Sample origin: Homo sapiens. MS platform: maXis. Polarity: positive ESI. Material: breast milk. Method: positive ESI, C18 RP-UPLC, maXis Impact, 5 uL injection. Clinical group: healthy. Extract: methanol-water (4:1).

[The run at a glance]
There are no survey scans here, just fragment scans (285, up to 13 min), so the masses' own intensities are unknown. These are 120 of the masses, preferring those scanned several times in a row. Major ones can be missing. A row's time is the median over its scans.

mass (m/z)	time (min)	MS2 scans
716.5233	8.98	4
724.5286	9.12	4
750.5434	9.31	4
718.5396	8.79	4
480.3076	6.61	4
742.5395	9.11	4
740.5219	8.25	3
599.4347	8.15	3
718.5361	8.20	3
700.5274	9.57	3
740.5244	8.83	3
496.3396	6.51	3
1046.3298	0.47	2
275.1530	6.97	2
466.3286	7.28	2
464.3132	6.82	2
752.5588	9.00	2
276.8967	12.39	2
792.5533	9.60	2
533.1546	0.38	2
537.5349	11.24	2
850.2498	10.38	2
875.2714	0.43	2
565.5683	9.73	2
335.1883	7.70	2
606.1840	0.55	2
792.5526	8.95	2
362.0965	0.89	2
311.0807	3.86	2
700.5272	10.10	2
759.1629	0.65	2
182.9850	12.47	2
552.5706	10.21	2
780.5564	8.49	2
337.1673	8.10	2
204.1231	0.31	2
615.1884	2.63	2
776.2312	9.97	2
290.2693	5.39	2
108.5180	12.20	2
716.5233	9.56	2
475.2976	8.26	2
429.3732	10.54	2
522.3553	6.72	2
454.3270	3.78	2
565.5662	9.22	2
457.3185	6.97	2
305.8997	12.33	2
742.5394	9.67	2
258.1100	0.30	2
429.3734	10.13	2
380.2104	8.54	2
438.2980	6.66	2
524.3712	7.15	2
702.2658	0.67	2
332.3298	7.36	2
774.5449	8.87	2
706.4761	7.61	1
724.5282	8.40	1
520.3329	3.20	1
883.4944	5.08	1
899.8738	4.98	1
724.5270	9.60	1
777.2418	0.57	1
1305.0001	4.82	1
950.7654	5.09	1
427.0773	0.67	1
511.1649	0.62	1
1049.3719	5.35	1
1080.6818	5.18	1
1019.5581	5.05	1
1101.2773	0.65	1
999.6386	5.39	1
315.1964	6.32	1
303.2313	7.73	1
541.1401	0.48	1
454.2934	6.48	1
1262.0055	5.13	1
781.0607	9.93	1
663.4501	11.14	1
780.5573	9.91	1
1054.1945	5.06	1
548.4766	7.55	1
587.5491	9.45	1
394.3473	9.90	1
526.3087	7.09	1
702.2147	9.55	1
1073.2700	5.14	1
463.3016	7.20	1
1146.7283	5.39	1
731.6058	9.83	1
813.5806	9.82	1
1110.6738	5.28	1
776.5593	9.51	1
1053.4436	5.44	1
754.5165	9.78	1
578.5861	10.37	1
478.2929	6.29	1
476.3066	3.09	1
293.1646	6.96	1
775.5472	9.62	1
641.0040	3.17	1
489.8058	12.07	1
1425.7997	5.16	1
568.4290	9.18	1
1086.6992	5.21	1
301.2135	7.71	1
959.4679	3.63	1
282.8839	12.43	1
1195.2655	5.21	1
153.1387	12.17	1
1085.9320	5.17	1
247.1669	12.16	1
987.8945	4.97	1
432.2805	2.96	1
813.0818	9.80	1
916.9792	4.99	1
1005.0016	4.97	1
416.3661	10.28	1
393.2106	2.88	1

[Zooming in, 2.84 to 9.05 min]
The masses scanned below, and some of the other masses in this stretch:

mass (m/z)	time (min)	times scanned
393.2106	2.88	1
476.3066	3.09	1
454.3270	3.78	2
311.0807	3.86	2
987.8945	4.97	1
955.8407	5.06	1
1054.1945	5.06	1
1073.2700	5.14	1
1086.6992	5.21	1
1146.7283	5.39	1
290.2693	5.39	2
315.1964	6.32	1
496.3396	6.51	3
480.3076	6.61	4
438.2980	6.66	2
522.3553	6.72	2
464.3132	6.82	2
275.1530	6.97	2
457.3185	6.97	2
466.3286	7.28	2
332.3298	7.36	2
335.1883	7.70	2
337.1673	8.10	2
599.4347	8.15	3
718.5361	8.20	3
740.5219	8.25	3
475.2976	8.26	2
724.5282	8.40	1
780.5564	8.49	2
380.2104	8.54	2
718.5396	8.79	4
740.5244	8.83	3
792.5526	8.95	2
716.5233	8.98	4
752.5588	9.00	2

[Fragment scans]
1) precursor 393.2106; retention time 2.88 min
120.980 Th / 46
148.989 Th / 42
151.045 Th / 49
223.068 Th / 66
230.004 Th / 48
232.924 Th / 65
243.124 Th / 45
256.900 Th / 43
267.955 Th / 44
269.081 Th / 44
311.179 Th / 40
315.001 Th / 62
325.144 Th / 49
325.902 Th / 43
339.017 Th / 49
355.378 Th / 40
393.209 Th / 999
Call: Best ion formula, uncertain: C16H34NaO9+. Another ion of the same compound would help confirm this.

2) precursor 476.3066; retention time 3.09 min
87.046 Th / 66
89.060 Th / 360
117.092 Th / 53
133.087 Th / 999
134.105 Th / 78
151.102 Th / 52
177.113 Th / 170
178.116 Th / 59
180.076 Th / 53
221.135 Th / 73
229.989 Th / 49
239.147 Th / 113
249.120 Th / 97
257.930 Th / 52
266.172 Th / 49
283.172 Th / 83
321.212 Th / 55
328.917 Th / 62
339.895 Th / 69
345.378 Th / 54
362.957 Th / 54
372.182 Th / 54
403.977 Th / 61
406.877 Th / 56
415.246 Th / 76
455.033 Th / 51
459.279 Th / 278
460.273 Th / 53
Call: Likely decaethylene glycol, OCCOCCOCCOCCOCCOCCOCCOCCOCCOCCO (C20H42O11, [M+NH4]+). Confidence 0.85. Class: Organooxygen compounds.
Candidates for C20H42O11 [M+NH4]+, with the chance of each:
  decaethylene glycol, OCCOCCOCCOCCOCCOCCOCCOCCOCCOCCO: 85%
  other: 15%
Annotated peaks:
  460.273 C19H42NO11+ loss of CH4
  459.279 C20H43O11+ loss of NH3
  177.113 C8H17O4+
  133.087 C6H13O3+
  117.092 C6H13O2+
  89.060 C4H9O2+

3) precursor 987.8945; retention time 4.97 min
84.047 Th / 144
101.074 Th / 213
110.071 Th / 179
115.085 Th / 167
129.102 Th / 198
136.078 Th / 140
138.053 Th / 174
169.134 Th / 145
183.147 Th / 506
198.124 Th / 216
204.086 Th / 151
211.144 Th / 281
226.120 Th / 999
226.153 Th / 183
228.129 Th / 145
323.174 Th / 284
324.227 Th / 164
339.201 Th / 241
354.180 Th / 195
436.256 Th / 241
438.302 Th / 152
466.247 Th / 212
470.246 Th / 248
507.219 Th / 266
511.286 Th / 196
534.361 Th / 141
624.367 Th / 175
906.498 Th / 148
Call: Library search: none. No confident formula. By mass alone: 169.134 C9H17N2O+, 110.071 C5H8N3+. Often a marker: 110.071 (histidine immonium); isomers are possible.

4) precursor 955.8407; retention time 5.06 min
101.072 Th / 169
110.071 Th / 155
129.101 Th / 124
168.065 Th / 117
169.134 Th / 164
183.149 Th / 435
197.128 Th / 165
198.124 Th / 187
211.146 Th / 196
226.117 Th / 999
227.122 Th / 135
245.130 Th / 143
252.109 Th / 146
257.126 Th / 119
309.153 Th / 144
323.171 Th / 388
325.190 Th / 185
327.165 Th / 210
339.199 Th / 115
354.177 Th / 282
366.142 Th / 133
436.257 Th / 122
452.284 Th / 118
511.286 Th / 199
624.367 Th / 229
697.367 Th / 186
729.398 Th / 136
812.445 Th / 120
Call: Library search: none. No confident formula. By mass alone: 169.134 C9H17N2O+, 110.071 C5H8N3+. Often a marker: 110.071 (histidine immonium); isomers are possible.

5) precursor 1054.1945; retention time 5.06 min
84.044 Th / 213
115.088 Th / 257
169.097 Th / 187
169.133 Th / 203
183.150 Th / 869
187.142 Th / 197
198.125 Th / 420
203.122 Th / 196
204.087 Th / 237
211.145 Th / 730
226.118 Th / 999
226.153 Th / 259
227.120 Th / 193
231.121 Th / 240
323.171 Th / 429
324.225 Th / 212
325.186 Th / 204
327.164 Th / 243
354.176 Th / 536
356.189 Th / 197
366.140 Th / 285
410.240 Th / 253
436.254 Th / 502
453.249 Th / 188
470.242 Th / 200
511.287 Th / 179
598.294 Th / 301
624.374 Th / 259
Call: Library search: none. No confident formula. By mass alone: 84.044 C4H6NO+. Often a marker: 84.044 (glutamate or glutamine fragment); isomers are possible.

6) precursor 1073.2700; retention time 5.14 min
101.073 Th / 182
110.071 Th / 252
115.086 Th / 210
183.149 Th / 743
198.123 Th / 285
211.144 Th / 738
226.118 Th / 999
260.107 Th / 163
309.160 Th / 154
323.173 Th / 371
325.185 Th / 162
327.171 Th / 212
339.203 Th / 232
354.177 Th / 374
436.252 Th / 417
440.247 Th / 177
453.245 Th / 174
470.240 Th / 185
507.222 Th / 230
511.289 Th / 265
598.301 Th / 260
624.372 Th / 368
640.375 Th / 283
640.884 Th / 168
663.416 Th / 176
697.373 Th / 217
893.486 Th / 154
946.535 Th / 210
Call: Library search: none. No confident formula. By mass alone: 115.086 C5H11N2O+, 110.071 C5H8N3+. Often a marker: 110.071 (histidine immonium); isomers are possible.

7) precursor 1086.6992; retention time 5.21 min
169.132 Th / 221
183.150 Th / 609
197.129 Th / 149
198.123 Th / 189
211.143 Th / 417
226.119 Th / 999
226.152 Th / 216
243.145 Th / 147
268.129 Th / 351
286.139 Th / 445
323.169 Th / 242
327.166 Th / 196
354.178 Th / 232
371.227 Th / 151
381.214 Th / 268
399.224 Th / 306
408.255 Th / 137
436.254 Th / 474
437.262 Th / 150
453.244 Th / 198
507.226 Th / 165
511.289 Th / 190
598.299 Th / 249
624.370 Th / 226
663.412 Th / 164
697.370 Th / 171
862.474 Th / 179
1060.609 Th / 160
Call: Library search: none. No confident formula.

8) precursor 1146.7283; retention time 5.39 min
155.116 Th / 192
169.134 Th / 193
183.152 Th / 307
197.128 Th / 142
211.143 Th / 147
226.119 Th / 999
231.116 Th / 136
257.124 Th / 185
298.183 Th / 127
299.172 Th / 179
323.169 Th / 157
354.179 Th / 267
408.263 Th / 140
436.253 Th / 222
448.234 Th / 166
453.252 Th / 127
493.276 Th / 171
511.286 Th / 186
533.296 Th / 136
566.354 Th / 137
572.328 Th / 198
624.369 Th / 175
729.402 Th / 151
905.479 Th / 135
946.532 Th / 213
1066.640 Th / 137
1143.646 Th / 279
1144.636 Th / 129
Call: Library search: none. No confident formula. By mass alone: 169.134 C9H17N2O+.

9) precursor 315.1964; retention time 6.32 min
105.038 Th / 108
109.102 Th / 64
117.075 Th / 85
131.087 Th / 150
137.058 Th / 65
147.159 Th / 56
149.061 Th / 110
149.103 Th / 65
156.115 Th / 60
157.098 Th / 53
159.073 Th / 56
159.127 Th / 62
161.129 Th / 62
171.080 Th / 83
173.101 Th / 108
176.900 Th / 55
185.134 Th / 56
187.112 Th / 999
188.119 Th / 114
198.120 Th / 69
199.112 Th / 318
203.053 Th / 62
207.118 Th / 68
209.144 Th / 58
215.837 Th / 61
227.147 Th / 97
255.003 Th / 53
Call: Ion C20H27O3+, likely [M+H]+ of C20H26O3; structure open. Confidence 0.87.
Candidates for C20H26O3 [M+H]+, with the chance of each:
  CC(C)c1ccc2c(c1)C(=O)CC1C(C)(C(=O)O)CCCC21C: 46%
  CCc1c(C)ccc2c1C(=O)CC1C(C)(C(=O)O)CCCC21C: 4%
  other: 50%
Annotated peaks:
  199.112 C14H15O+
  188.119 C13H16O+•
  187.112 C13H15O+
  171.080 C12H11O+

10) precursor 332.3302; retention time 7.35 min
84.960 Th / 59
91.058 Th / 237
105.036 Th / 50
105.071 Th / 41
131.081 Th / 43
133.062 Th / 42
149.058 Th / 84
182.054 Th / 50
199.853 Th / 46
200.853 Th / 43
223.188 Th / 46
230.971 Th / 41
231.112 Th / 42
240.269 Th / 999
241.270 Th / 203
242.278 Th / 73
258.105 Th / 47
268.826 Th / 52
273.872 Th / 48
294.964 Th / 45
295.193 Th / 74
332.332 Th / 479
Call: Best ion formula, uncertain: C23H42N+. Confidence 0.90. Class: Benzene and substituted derivatives. This scan alone may not settle the call.
Annotated peaks:
  332.332 C23H42N+ precursor
  240.269 C16H34N+ loss of C7H8
  105.071 C8H9+

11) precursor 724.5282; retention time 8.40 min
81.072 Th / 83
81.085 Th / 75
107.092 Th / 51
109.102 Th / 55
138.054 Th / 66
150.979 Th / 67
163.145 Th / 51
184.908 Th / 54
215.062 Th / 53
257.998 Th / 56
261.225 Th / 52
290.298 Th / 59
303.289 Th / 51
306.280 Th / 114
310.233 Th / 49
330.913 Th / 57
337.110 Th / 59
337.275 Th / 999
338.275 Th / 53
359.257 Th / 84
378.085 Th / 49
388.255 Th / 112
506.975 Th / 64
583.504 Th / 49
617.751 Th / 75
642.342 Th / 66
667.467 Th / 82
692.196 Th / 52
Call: Likely the lipid PE O-36:5 (C41H74NO7P, [M+H]+). Confidence 0.83.
Annotated peaks:
  667.467 C38H68O7P+ loss of C3H7N
  359.257 C23H35O3+
  337.275 C21H37O3+
  306.280 C20H36NO+
  303.289 C18H39O3+
  150.979 C3H4O5P+
  109.102 C8H13+

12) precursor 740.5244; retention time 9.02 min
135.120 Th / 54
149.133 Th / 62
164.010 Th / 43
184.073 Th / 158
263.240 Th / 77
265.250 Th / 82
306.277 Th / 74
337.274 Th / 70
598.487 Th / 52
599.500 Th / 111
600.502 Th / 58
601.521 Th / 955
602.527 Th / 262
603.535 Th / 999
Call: Best ion formula, uncertain: C41H75NO8P+. This scan alone may not settle the call. Confidence 0.85.
Annotated peaks:
  603.535 C39H71O4+
  601.521 C39H69O4+
  337.274 C21H37O3+
  306.277 C20H36NO+
  184.073 C5H15NO4P+
  164.010 C4H7NO4P+
  149.133 C11H17+

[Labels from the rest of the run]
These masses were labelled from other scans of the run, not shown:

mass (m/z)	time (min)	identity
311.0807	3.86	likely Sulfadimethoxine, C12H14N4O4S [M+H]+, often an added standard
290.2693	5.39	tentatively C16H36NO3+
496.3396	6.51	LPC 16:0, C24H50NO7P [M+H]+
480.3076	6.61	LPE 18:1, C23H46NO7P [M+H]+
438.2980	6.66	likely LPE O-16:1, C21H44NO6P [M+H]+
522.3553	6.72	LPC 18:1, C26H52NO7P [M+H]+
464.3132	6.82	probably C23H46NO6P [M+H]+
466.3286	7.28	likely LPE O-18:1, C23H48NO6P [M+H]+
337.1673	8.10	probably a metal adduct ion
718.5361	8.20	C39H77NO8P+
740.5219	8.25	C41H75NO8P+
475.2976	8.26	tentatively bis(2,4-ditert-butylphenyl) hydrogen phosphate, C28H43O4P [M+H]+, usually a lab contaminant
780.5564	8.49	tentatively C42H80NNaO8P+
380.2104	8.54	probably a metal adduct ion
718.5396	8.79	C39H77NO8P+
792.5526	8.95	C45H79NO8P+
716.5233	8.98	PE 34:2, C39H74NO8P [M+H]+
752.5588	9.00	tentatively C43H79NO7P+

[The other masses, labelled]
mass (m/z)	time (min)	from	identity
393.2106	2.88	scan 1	tentatively C16H34NaO9+
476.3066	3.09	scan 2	likely decaethylene glycol, C20H42O11 [M+NH4]+, usually a lab contaminant
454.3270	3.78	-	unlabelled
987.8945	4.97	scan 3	unlabelled
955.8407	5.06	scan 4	unlabelled
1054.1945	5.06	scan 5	unlabelled
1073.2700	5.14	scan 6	unlabelled
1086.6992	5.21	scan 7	unlabelled
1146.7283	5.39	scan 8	unlabelled
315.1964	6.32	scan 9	probably C20H26O3 [M+H]+
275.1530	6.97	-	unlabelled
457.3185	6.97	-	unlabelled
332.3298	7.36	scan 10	tentatively C23H42N+
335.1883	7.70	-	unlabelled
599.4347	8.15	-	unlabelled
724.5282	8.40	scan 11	likely PE O-36:5, C41H74NO7P [M+H]+
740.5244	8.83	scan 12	tentatively C41H75NO8P+